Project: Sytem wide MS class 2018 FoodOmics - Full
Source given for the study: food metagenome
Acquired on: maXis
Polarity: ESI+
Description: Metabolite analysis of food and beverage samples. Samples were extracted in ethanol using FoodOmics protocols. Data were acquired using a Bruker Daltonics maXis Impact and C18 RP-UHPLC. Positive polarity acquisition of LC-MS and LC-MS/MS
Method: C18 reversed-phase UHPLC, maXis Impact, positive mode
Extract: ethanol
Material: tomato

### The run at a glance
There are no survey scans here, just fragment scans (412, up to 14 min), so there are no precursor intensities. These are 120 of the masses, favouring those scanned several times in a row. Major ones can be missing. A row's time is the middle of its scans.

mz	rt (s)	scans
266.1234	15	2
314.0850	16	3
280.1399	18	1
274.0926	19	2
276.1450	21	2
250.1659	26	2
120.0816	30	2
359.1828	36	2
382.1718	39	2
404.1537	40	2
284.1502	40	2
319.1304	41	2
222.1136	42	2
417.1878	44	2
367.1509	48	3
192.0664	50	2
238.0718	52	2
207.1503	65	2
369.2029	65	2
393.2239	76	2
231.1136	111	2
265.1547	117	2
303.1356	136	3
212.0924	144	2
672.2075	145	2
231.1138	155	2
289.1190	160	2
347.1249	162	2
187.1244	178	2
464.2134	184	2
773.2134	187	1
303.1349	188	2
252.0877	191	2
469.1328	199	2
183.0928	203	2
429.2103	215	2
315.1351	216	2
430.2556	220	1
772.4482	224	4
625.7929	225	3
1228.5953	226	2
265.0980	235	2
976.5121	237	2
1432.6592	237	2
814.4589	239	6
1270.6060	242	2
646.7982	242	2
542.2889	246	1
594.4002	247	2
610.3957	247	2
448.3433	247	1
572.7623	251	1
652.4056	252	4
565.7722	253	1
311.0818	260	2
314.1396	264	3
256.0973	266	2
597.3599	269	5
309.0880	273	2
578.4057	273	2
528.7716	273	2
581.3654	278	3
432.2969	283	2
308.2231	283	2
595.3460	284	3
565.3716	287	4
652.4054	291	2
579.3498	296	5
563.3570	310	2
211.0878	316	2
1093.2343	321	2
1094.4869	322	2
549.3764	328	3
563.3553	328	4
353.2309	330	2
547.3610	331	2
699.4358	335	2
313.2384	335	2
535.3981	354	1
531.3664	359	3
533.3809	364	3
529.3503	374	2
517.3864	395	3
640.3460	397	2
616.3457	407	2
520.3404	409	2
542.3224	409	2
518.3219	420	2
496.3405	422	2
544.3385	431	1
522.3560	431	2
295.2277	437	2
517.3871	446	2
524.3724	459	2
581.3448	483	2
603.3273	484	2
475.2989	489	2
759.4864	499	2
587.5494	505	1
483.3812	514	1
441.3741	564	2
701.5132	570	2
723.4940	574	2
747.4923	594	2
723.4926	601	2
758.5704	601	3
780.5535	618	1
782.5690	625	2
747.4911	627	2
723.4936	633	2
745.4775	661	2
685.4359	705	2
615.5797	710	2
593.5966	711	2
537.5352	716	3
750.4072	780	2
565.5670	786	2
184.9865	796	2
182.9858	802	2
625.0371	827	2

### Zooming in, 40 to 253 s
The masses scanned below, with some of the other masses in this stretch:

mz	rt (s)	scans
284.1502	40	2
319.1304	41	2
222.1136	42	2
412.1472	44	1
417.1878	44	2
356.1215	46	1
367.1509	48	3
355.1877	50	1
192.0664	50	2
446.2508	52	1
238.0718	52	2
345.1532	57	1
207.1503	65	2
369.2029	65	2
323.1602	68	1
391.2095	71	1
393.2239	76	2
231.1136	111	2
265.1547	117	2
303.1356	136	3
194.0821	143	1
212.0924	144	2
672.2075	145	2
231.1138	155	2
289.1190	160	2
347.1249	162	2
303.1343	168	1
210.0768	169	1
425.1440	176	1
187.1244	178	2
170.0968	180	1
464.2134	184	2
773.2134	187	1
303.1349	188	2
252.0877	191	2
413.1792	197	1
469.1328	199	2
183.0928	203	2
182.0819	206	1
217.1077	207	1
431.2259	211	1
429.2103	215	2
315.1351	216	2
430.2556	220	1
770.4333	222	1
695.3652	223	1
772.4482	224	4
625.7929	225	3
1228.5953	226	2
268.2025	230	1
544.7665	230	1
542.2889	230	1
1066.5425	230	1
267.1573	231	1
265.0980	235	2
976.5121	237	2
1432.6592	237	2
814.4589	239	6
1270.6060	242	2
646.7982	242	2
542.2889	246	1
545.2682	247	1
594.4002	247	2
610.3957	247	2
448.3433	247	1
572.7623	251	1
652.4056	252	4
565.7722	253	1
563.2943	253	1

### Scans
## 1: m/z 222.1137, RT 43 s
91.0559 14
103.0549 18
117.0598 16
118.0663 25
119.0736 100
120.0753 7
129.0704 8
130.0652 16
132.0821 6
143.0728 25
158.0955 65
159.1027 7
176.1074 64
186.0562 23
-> [M+H]+ of C12H15NO3; best candidate, uncertain: 2-(2-oxopropylamino)-3-phenylpropanoic acid, CC(=O)CNC(Cc1ccccc1)C(=O)O. Confidence 0.62. Likely class: Carboxylic acids and derivatives.
Annotated peaks: 91.0559 = C7H7+; 103.0549 = C8H7+; 118.0663 = C8H8N+; 119.0736 = C8H9N+•; 129.0704 = C10H9+ (C2H7NO3 lost); 130.0652 = C9H8N+ (C3H8O3 lost); 132.0821 = C9H10N+ (C3H6O3 lost); 143.0728 = C10H9N+•; 176.1074 = C11H14NO+ (CH2O2 lost)
Structure candidates for C12H15NO3 [M+H]+, most likely first: 2-(2-oxopropylamino)-3-phenylpropanoic acid, CC(=O)CNC(Cc1ccccc1)C(=O)O: 0.62; none of these: 0.38

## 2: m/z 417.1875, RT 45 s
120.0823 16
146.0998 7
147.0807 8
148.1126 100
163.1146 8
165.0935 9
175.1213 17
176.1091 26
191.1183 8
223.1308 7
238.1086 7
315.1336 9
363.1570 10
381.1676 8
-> Small ions: 148.1126 C10H14N+, 120.0823 C8H10N+. Often a marker: 120.0823 (phenylalanine immonium); isomers are possible.

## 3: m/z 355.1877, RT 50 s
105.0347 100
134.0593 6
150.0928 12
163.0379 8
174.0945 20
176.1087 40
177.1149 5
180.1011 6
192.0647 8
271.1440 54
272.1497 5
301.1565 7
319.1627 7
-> Tentative composition C17H27N2O6+. This scan alone may not settle the call. Confidence 0.76.
Annotated peaks: 105.0347 = C7H5O+; 150.0928 = C9H12NO+; 176.1087 = C11H14NO+; 271.1440 = C16H19N2O2+; 301.1565 = C17H21N2O3+ (3 H2O lost)

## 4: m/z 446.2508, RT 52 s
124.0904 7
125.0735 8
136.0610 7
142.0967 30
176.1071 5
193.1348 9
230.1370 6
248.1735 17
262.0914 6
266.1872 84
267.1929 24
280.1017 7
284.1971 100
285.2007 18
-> C20H36N3O8+; most likely C20H35N3O8 as [M+H]+. No structure assigned. Confidence 0.80.
Annotated peaks: 136.0610 = C4H10NO4+; 176.1071 = C11H14NO+; 193.1348 = C11H17N2O+; 262.0914 = C10H16NO7+; 266.1872 = C14H24N3O2+; 284.1971 = C14H26N3O3+

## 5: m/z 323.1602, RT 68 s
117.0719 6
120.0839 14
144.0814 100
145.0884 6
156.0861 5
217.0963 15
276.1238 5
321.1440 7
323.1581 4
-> Tentative composition C16H23N2O5+. Confidence 0.57.
Annotated peaks: 144.0814 = C10H10N+; 276.1238 = C15H18NO4+ (CH5NO lost); 323.1581 = C16H23N2O5+ (precursor)

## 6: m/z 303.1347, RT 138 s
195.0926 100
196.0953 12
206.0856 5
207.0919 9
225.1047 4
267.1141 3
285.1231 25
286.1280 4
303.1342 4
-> [M+H]+ of C16H18N2O4; best candidate, uncertain: Aspergillspin B, OCC(O)C(O)CC(O)c1nccc2c1[nH]c1ccccc12. Confidence 0.63. Likely class: Harmala alkaloids.
Annotated peaks: 195.0926 = C13H11N2+; 207.0919 = C14H11N2+; 225.1047 = C14H13N2O+ (C2H6O3 lost); 285.1231 = C16H17N2O3+ (H2O lost); 303.1342 = C16H19N2O4+ (precursor)
Structure candidates for C16H18N2O4 [M+H]+, most likely first: Aspergillspin B, OCC(O)C(O)CC(O)c1nccc2c1[nH]c1ccccc12: 0.63; none of these: 0.37

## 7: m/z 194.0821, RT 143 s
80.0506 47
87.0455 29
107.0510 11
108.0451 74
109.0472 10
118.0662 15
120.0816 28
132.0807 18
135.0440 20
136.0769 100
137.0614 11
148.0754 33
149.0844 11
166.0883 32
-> The ion is C10H12NO3+. Confidence 0.99.
Annotated peaks: 80.0506 = C5H6N+; 87.0455 = C4H7O2+; 108.0451 = C6H6NO+ (C4H6O2 lost); 118.0662 = C8H8N+ (C2H4O3 lost); 120.0816 = C8H10N+ (C2H2O3 lost); 132.0807 = C9H10N+ (CH2O3 lost); 135.0440 = C8H7O2+ (C2H5NO lost); 136.0769 = C8H10NO+ (C2H2O2 lost); 137.0614 = C8H9O2+ (C2H3NO lost); 148.0754 = C9H10NO+ (CH2O2 lost); 149.0844 = C9H11NO+•

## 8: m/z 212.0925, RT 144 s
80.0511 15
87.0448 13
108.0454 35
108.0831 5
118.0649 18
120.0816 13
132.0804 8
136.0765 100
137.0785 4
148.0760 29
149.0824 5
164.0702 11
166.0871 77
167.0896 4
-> C10H14NO4+; most likely C10H13NO4 as [M+H]+. No structure assigned. Confidence 0.96.
Annotated peaks: 80.0511 = C5H6N+; 87.0448 = C4H7O2+; 108.0454 = C6H6NO+; 118.0649 = C8H8N+ (C2H6O4 lost); 120.0816 = C8H10N+ (C2H4O4 lost); 132.0804 = C9H10N+ (CH4O4 lost); 136.0765 = C8H10NO+ (C2H4O3 lost); 148.0760 = C9H10NO+ (CH2O2 + H2O lost); 164.0702 = C9H10NO2+ (CH4O2 lost); 166.0871 = C9H12NO2+ (CH2O2 lost)
Structure candidates for C10H13NO4 [M+H]+, most likely first: 4-[2-formyl-5-(hydroxymethyl)pyrrol-1-yl]butanoic acid, O=Cc1ccc(CO)n1CCCC(=O)O: 0.33; 2-[2-formyl-5-(hydroxymethyl)pyrrol-1-yl]butanoic acid, CCC(C(=O)O)n1c(C=O)ccc1CO: 0.04; none of these: 0.63

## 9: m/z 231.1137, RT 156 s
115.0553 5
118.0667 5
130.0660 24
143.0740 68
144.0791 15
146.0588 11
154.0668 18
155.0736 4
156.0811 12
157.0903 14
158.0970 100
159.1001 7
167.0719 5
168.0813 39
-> Neutral formula C13H14N2O2 ([M+H]+); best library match Tetrahydroharman-3-carboxylic acid, SMILES CC1NC(C(=O)O)Cc2c1[nH]c1ccccc21. Belongs to Harmala alkaloids.
Annotated peaks: 118.0667 = C8H8N+; 130.0660 = C9H8N+ indolylmethyl (quinolinium); 143.0740 = C10H9N+•; 154.0668 = C11H8N+ (C2H7NO2 lost); 156.0811 = C11H10N+ (C2H5NO2 lost); 157.0903 = C11H11N+•; 158.0970 = C11H12N+ (C2H3NO2 lost); 168.0813 = C12H10N+ (CH5NO2 lost)

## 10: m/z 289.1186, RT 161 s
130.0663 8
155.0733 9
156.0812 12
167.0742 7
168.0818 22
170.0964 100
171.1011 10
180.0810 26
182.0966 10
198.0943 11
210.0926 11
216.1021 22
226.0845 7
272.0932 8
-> C15H17N2O4+; most likely C15H16N2O4 as [M+H]+. No structure assigned. Confidence 0.99.
Annotated peaks: 130.0663 = C9H8N+; 156.0812 = C11H10N+; 168.0818 = C12H10N+; 170.0964 = C12H12N+; 180.0810 = C13H10N+; 182.0966 = C13H12N+; 210.0926 = C14H12NO+ (CH5NO3 lost); 216.1021 = C13H14NO2+ (C2H3NO2 lost); 272.0932 = C15H14NO4+ (NH3 lost)
Structure candidates for C15H16N2O4 [M+H]+, most likely first: O=C(O)CCC1NC(C(=O)O)Cc2c1[nH]c1ccccc21: 0.49; O=C(O)CCC1(C(=O)O)NCCc2c1[nH]c1ccccc21: 0.09; none of these: 0.42

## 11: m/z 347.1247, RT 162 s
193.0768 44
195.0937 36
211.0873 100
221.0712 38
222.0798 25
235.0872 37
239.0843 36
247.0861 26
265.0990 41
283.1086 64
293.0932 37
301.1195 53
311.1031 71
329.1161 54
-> C17H19N2O6+; most likely C17H18N2O6 as [M+H]+. No structure assigned. Confidence 0.99.
Annotated peaks: 193.0768 = C13H9N2+; 195.0937 = C13H11N2+; 211.0873 = C13H11N2O+; 221.0712 = C14H9N2O+; 222.0798 = C14H10N2O+•; 235.0872 = C15H11N2O+; 239.0843 = C14H11N2O2+; 247.0861 = C16H11N2O+; 265.0990 = C16H13N2O2+; 283.1086 = C16H15N2O3+ (CH2O2 + H2O lost); 293.0932 = C17H13N2O3+ (3 H2O lost); 301.1195 = C16H17N2O4+ (CH2O2 lost); 311.1031 = C17H15N2O4+ (2 H2O lost); 329.1161 = C17H17N2O5+ (H2O lost)
Structure candidates for C17H18N2O6 [M+H]+, most likely first: O=C(O)c1cc2c([nH]c3ccccc32)c(C(O)CC(O)C(O)CO)n1 (in silico): 0.14; none of these: 0.86

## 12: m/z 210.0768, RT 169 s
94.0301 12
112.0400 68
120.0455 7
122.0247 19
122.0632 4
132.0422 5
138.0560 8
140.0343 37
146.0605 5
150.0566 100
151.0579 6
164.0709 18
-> C10H12NO4+; most likely C10H11NO4 as [M+H]+. No structure assigned. Confidence 0.98.
Annotated peaks: 94.0301 = C5H4NO+; 112.0400 = C5H6NO2+ (C5H6O2 lost); 120.0455 = C7H6NO+ (C3H6O3 lost); 122.0247 = C6H4NO2+ (C4H8O2 lost); 138.0560 = C7H8NO2+ (C3H4O2 lost); 140.0343 = C6H6NO3+ (C4H6O lost); 146.0605 = C9H8NO+ (CH2O2 + H2O lost); 150.0566 = C8H8NO2+ (C2H4O2 lost); 164.0709 = C9H10NO2+ (CH2O2 lost)

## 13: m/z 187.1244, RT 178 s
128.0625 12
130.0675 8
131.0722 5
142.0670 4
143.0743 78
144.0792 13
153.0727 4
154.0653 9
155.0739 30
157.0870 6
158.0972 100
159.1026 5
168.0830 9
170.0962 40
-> [M+H]+ of C12H14N2; best candidate, uncertain: Tetrahydroharman, CC1NCCc2c1[nH]c1ccccc21. Confidence 0.63.
Annotated peaks: 128.0625 = C10H8+•; 142.0670 = C10H8N+ (C2H7N lost); 143.0743 = C10H9N+•; 155.0739 = C11H9N+•; 158.0972 = C11H12N+ (CH3N lost); 170.0962 = C12H12N+ (NH3 lost)
Structure candidates for C12H14N2 [M+H]+, most likely first: Tetrahydroharman, CC1NCCc2c1[nH]c1ccccc21: 0.63; 1-methyl-2,3,4,5-tetrahydro-1H-pyrido[4,3-b]indole, CC1NCCc2[nH]c3ccccc3c21: 0.06; none of these: 0.31

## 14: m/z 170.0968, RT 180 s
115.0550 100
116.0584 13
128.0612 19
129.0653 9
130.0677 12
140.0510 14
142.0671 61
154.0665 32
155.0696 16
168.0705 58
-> Elutes with scan 13, and the two masses fit one molecule, C12H14N2, as [M+H]+ there and [M+H-NH3]+ here. So this ion is probably C12H12N+.

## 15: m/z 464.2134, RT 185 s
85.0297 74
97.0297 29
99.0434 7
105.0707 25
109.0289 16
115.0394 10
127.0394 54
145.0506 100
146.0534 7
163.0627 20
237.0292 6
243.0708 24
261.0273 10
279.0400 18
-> [M+NH4]+ of C20H30O11; a weak lead is OCC1OC(OCC2OC(OCCc3ccccc3)C(O)C(O)C2O)C(O)C(O)C1O or something close to it. Confidence 0.52. Likely class: Organooxygen compounds.
Annotated peaks: 85.0297 = C4H5O2+; 97.0297 = C5H5O2+; 99.0434 = C5H7O2+; 105.0707 = C8H9+; 109.0289 = C6H5O2+; 115.0394 = C5H7O3+; 127.0394 = C6H7O3+; 145.0506 = C6H9O4+; 163.0627 = C9H9NO2+•; 243.0708 = C7H15O9+; 261.0273 = C9H9O9+
Structure candidates for C20H30O11 [M+NH4]+, most likely first: OCC1OC(OCC2OC(OCCc3ccccc3)C(O)C(O)C2O)C(O)C(O)C1O: 0.26; Phenethyl sophoroside, OCC1OC(OC2C(OCCc3ccccc3)OC(CO)C(O)C2O)C(O)C(O)C1O: 0.05; CC(OC1OC(COC2OC(CO)C(O)C(O)C2O)C(O)C(O)C1O)c1ccccc1: 0.03; none of these: 0.66

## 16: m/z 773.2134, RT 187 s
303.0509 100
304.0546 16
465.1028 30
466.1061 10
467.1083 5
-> [M+H]+ of C33H40O21; a weak lead is CC1OC(OCC2OC(Oc3cc(O)c4c(=O)c(OC5OC(CO)C(O)C(O)C5O)c(-c5ccc(O)c(O)c5)oc4c3)C(O)C(O)C2O)C(O)C(O)C1O or something close to it. Confidence 0.53. Likely class: Flavonoids.
Annotated peaks: 303.0509 = C15H11O7+; 465.1028 = C21H21O12+

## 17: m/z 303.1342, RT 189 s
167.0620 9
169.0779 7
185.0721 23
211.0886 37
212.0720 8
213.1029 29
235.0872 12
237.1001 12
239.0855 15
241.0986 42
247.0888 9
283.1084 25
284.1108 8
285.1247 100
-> C16H19N2O4+; most likely C16H18N2O4 as [M+H]+. No structure assigned. Confidence 0.89.
Annotated peaks: 167.0620 = C11H7N2+; 169.0779 = C11H9N2+; 185.0721 = C11H9N2O+; 211.0886 = C13H11N2O+ (C3H8O3 lost); 212.0720 = C13H10NO2+ (C3H9NO2 lost); 213.1029 = C13H13N2O+ (C3H6O3 lost); 235.0872 = C15H11N2O+; 237.1001 = C12H15NO4+•; 241.0986 = C14H13N2O2+ (C2H6O2 lost); 285.1247 = C16H17N2O3+ (H2O lost)

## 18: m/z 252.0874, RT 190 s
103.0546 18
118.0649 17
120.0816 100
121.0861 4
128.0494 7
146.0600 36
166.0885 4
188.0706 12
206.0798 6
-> [M+H]+ of C12H13NO5; best candidate, uncertain: n-carboxyacetyl-d-phenylalanine, O=C(O)CC(=O)NC(Cc1ccccc1)C(=O)O. Confidence 0.52.
Annotated peaks: 103.0546 = C8H7+; 118.0649 = C8H8N+; 120.0816 = C8H10N+; 128.0494 = C9H6N+; 146.0600 = C9H8NO+; 188.0706 = C11H10NO2+ (CH2O2 + H2O lost)
Structure candidates for C12H13NO5 [M+H]+, most likely first: n-carboxyacetyl-d-phenylalanine, O=C(O)CC(=O)NC(Cc1ccccc1)C(=O)O: 0.52; none of these: 0.48

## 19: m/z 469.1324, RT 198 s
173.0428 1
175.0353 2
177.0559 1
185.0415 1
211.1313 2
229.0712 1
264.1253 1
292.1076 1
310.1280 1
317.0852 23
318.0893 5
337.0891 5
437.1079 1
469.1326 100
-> [M+Na]+ of C19H26O12; probably Gaultherin, COC(=O)c1ccccc1OC1OC(COC2OCC(O)C(O)C2O)C(O)C(O)C1O or a near isomer. Confidence 0.87. Likely class: Organooxygen compounds.
Annotated peaks: 173.0428 = C5H10NaO5+; 177.0559 = C10H9O3+; 185.0415 = C6H10NaO5+; 211.1313 = C10H20NaO3+; 229.0712 = C10H13O6+; 317.0852 = C11H18NaO9+; 337.0891 = C14H18NaO8+; 437.1079 = C18H22NaO11+ (CH4O lost); 469.1326 = C19H26NaO12+ (precursor)
Structure candidates for C19H26O12 [M+Na]+, most likely first: Gaultherin, COC(=O)c1ccccc1OC1OC(COC2OCC(O)C(O)C2O)C(O)C(O)C1O: 0.39; none of these: 0.61

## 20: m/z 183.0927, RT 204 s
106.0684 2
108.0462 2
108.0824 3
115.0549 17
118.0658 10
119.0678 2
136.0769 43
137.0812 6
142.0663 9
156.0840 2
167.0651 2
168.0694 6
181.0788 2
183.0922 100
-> The ion is C12H11N2+.

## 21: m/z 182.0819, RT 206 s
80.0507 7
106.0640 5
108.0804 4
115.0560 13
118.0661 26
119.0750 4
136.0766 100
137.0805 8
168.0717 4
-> C9H12NO3+; most likely C9H11NO3 as [M+H]+. No structure assigned. Confidence 0.93.
Annotated peaks: 80.0507 = C5H6N+; 118.0661 = C8H8N+ (CH2O2 + H2O lost); 136.0766 = C8H10NO+ (CH2O2 lost)
Structure candidates for C9H11NO3 [M+H]+, most likely first: N-phenylserine, O=C(O)C(CO)Nc1ccccc1: 0.05; 3-oxo-1,2,3a,4,7,7a-hexahydroisoindole-1-carboxylic acid, O=C1NC(C(=O)O)C2CC=CCC12: 0.05; 4-hydroxy-4,5,6,7-tetrahydro-1H-indole-6-carboxylic acid, O=C(O)C1Cc2[nH]ccc2C(O)C1: 0.04; none of these: 0.86

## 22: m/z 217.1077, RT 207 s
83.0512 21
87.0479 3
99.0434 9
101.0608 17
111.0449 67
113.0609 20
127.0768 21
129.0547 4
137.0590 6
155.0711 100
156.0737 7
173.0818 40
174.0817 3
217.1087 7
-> [M+H]+ of C10H16O5; best candidate, uncertain: Lactone G (AA-DEG), O=C1CCCCC(=O)OCCOCCO1. Confidence 0.61.
Annotated peaks: 99.0434 = C5H7O2+; 101.0608 = C5H9O2+; 111.0449 = C6H7O2+; 113.0609 = C6H9O2+; 127.0768 = C7H11O2+ (C3H6O3 lost); 155.0711 = C8H11O3+ (C2H6O2 lost); 173.0818 = C8H13O4+ (C2H4O lost); 217.1087 = C10H17O5+ (precursor)
Structure candidates for C10H16O5 [M+H]+, most likely first: Lactone G (AA-DEG), O=C1CCCCC(=O)OCCOCCO1: 0.61; none of these: 0.39

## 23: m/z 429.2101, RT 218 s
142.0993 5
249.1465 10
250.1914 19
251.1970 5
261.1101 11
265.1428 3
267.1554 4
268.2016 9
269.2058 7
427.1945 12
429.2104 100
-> Neutral losses: C6H10O5 to 267.1554, C6H12O6 to 249.1465.

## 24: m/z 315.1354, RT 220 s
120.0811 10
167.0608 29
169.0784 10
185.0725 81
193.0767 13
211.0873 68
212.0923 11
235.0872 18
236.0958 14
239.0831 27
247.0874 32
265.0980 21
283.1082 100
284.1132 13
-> C17H19N2O4+; most likely C17H18N2O4 as [M+H]+. No structure assigned. Confidence 0.99. Likely class: Harmala alkaloids.
Annotated peaks: 120.0811 = C8H10N+; 167.0608 = C11H7N2+; 185.0725 = C11H9N2O+; 193.0767 = C13H9N2+; 211.0873 = C13H11N2O+; 235.0872 = C15H11N2O+; 236.0958 = C15H12N2O+•; 239.0831 = C14H11N2O2+ (C3H8O2 lost); 247.0874 = C16H11N2O+; 265.0980 = C16H13N2O2+; 283.1082 = C16H15N2O3+ (CH4O lost)
Structure candidates for C17H18N2O4 [M+H]+, most likely first: COC(CC(=O)c1nccc2c1[nH]c1ccccc12)C(O)CO (in silico): 0.13; none of these: 0.87

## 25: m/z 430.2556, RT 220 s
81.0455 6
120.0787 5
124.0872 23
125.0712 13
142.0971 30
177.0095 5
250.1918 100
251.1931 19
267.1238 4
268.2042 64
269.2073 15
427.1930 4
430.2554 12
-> C20H36N3O7+; most likely C20H35N3O7 as [M+H]+. No structure assigned. Confidence 0.99. Likely class: Fatty Acyls.
Annotated peaks: 81.0455 = C4H5N2+; 124.0872 = C6H10N3+; 125.0712 = C6H9N2O+; 142.0971 = C6H12N3O+; 250.1918 = C14H24N3O+; 267.1238 = C14H19O5+; 268.2042 = C14H26N3O2+; 430.2554 = C20H36N3O7+ (precursor)
Structure candidates for C20H35N3O7 [M+H]+, most likely first: CCCCCCCC(=O)NC(COC1OC(CO)C(O)C(O)C1O)Cc1cnc[nH]1 (in silico): 0.22; none of these: 0.78

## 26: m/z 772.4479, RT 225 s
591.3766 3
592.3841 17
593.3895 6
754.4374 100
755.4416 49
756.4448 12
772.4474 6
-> C39H66NO14+; most likely C39H65NO14 as [M+H]+. No structure assigned. Confidence 0.77.
Annotated peaks: 754.4374 = C39H64NO13+ (H2O lost); 772.4474 = C39H66NO14+ (precursor)

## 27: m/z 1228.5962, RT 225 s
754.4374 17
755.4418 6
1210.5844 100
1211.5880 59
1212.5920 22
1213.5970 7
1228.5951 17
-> C56H94NO28+; most likely C56H93NO28 as [M+H]+. No structure assigned. Confidence 0.75. Likely class: Steroids and steroid derivatives.
Annotated peaks: 754.4374 = C39H64NO13+; 1210.5844 = C56H92NO27+ (H2O lost); 1228.5951 = C56H94NO28+ (precursor)

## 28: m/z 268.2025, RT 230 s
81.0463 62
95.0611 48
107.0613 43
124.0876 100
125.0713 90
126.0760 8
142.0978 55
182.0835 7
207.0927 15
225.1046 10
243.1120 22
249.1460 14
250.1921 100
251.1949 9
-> [M+H]+ of C14H25N3O2; best candidate, uncertain: CCCCCCCC(=O)NC(CO)Cc1cnc[nH]1. Confidence 0.64. Likely class: Fatty Acyls.
Annotated peaks: 81.0463 = C4H5N2+; 95.0611 = C5H7N2+; 107.0613 = C6H7N2+; 124.0876 = C6H10N3+; 125.0713 = C6H9N2O+; 142.0978 = C6H12N3O+; 250.1921 = C14H24N3O+ (H2O lost)
Structure candidates for C14H25N3O2 [M+H]+, most likely first: CCCCCCCC(=O)NC(CO)Cc1cnc[nH]1: 0.64; none of these: 0.36

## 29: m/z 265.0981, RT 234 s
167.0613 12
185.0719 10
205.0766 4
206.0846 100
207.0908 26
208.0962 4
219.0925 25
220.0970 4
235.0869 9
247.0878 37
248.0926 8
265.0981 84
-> [M+H]+ of C16H12N2O2, probably Perlolyrine, OCc1ccc(-c2nccc3c2[nH]c2ccccc23)o1. Confidence 0.74.
Annotated peaks: 167.0613 = C11H7N2+ from *c1nccc2c1[nH]c1ccccc12; 185.0719 = C11H9N2O+ (C5H4O lost); 206.0846 = C14H10N2+•; 219.0925 = C15H11N2+ (CH2O2 lost); 235.0869 = C15H11N2O+ (CH2O lost); 247.0878 = C16H11N2O+ (H2O lost); 265.0981 = C16H13N2O2+ (precursor)
Structure candidates for C16H12N2O2 [M+H]+, most likely first: Perlolyrine, OCc1ccc(-c2nccc3c2[nH]c2ccccc23)o1: 0.74; none of these: 0.26

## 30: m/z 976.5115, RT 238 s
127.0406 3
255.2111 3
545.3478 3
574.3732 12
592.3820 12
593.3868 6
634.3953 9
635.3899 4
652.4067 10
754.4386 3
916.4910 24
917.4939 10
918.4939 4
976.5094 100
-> Neutral losses: C2H4O2 to 916.4910, C12H20O10 to 652.4067.

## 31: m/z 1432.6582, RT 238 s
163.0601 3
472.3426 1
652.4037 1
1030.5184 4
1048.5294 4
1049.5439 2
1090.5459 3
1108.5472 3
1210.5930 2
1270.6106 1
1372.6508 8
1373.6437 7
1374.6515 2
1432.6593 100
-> Neutral losses: C6H10O5 to 1270.6106, C12H20O10 to 1108.5472.

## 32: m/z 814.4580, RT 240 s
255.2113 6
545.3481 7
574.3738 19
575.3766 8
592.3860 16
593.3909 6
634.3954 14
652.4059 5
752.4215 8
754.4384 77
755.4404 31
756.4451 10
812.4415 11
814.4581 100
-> Neutral losses: C2H4O2 to 754.4384, C6H12O6 to 634.3954.

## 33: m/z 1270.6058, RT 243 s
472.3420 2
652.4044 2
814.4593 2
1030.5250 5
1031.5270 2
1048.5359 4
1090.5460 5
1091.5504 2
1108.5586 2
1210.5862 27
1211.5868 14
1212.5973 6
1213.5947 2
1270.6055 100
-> C58H96NO29+; most likely C58H95NO29 as [M+H]+. No structure assigned. Confidence 0.89. Likely class: Steroids and steroid derivatives.
Annotated peaks: 814.4593 = C41H68NO15+; 1090.5460 = C52H84NO23+; 1108.5586 = C52H86NO24+; 1210.5862 = C56H92NO27+ (C2H4O2 lost); 1212.5973 = C56H94NO27+ (C2H2O2 lost); 1213.5947 = C56H93O28+ (C2H3NO lost); 1270.6055 = C58H96NO29+ (precursor)
Structure candidates for C58H95NO29 [M+H]+, most likely first: Esculeoside A, CC(=O)OC1CC(COC2OC(CO)C(O)C(O)C2O)CNC12OC1CC3C4CCC5CC(OC6OC(CO)C(OC7OC(CO)C(O)C(OC8OCC(O)C(O)C8O)C7OC7OC(CO)C(O)C(O)C7O)C(O)C6O)CCC5(C)C4CCC3(C)C1C2C: 0.47; CC(=O)OC1C(OC2OC(CO)C(O)C(O)C2O)C(C)CNC12OC1CC3C4CCC5CC(OC6OC(CO)C(OC7OC(CO)C(O)C(OC8OCC(O)C(O)C8O)C7OC7OC(CO)C(O)C(O)C7O)C(O)C6O)CCC5(C)C4CCC3(C)C1C2C: 0.09; CC(=O)OC1CC(COC2OC(CO)C(O)C(O)C2O)CNC12OC1CC3C4CCC5CC(OC6OC(CO)C(OC7OC(CO)C(OC8OCC(O)C(O)C8O)C(O)C7OC7OC(CO)C(O)C(O)C7O)C(O)C6O)CCC5(C)C4CCC3(C)C1C2C: 0.09; CC(=O)OC1CC(COC2OC(CO)C(O)C(O)C2O)CNC12OC1CC3C4CCC5CC(OC6OC(CO)C(OC7OC(CO)C(O)C(O)C7OC7OC(CO)C(O)C(OC8OCC(O)C(O)C8O)C7O)C(O)C6O)CCC5(C)C4CCC3(C)C1C2C: 0.06; none of these: 0.29

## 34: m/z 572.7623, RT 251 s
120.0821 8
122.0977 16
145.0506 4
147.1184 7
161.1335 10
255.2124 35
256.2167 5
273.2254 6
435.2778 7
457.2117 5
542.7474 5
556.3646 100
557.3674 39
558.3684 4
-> Small ions: 161.1335 C12H17+, 147.1184 C11H15+, 122.0977 C8H12N+, 120.0821 C8H10N+.

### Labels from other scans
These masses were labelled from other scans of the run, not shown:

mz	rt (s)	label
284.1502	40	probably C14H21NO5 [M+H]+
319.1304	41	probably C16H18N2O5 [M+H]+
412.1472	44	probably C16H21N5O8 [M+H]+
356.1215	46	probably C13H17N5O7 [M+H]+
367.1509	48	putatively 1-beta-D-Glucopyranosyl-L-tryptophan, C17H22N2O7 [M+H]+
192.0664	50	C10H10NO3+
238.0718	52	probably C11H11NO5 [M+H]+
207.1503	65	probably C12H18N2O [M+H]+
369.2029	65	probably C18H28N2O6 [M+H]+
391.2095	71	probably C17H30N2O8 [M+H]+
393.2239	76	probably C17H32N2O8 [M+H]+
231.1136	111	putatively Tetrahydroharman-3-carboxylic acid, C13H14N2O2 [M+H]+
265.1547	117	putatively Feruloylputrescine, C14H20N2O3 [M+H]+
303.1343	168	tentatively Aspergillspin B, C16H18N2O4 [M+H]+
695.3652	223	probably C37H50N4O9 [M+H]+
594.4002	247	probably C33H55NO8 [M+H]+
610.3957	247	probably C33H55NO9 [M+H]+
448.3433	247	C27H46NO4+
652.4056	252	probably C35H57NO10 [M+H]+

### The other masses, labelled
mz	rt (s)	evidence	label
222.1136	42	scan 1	tentatively 2-(2-oxopropylamino)-3-phenylpropanoic acid, C12H15NO3 [M+H]+
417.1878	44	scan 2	unlabelled
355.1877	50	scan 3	tentatively C17H27N2O6+
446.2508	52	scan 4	probably C20H35N3O8 [M+H]+
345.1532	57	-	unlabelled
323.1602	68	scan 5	tentatively C16H23N2O5+
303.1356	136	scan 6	tentatively Aspergillspin B, C16H18N2O4 [M+H]+
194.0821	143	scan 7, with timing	probably [M+H-H2O]+ of the molecule that gives 212.0924 (C10H13NO4)
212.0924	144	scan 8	probably C10H13NO4 [M+H]+
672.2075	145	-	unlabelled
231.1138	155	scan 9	putatively Tetrahydroharman-3-carboxylic acid, C13H14N2O2 [M+H]+
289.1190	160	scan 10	probably C15H16N2O4 [M+H]+
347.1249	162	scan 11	probably C17H18N2O6 [M+H]+
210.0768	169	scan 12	probably C10H11NO4 [M+H]+
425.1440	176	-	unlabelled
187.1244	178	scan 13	tentatively Tetrahydroharman, C12H14N2 [M+H]+
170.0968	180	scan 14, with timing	probably [M+H-NH3]+ of the molecule that gives 187.1244 (tentatively Tetrahydroharman)
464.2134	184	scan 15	tentatively OCC1OC(OCC2OC(OCCc3ccccc3)C(O)C(O)C2O)C(O)C(O)C1O or an isomer, C20H30O11 [M+NH4]+
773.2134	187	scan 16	tentatively CC1OC(OCC2OC(Oc3cc(O)c4c(=O)c(OC5OC(CO)C(O)C(O)C5O)c(-c5ccc(O)c(O)c5)oc4c3)C(O)C(O)C2O)C(O)C(O)C1O or an isomer, C33H40O21 [M+H]+
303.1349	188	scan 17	probably C16H18N2O4 [M+H]+
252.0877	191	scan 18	tentatively n-carboxyacetyl-d-phenylalanine, C12H13NO5 [M+H]+
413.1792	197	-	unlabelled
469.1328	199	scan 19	likely Gaultherin or an isomer, C19H26O12 [M+Na]+
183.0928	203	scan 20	probably C12H11N2+
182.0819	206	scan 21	probably C9H11NO3 [M+H]+
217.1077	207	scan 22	tentatively Lactone G (AA-DEG), C10H16O5 [M+H]+, usually a lab contaminant
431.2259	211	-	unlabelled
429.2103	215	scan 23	unlabelled
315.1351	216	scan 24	probably C17H18N2O4 [M+H]+
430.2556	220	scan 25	probably C20H35N3O7 [M+H]+
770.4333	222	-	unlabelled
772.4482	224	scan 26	probably C39H65NO14 [M+H]+
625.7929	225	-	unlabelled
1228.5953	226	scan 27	probably C56H93NO28 [M+H]+
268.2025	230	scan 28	tentatively CCCCCCCC(=O)NC(CO)Cc1cnc[nH]1, C14H25N3O2 [M+H]+
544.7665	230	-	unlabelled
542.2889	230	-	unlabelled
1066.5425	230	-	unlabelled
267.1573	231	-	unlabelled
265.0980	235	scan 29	likely Perlolyrine, C16H12N2O2 [M+H]+
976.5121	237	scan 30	unlabelled
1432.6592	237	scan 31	unlabelled
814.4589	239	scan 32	unlabelled
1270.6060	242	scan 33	probably C58H95NO29 [M+H]+
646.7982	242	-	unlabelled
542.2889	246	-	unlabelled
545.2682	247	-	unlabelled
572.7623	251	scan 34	unlabelled
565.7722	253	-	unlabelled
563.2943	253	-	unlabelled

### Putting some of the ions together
- At 144 s, 2 masses probably come from one molecule, C10H13NO4: 212.0924 [M+H]+ and 194.0821 [M+H-H2O]+.
- At 178 s, 2 masses probably come from one molecule, tentatively Tetrahydroharman (C12H14N2): 187.1244 [M+H]+ and 170.0968 [M+H-NH3]+.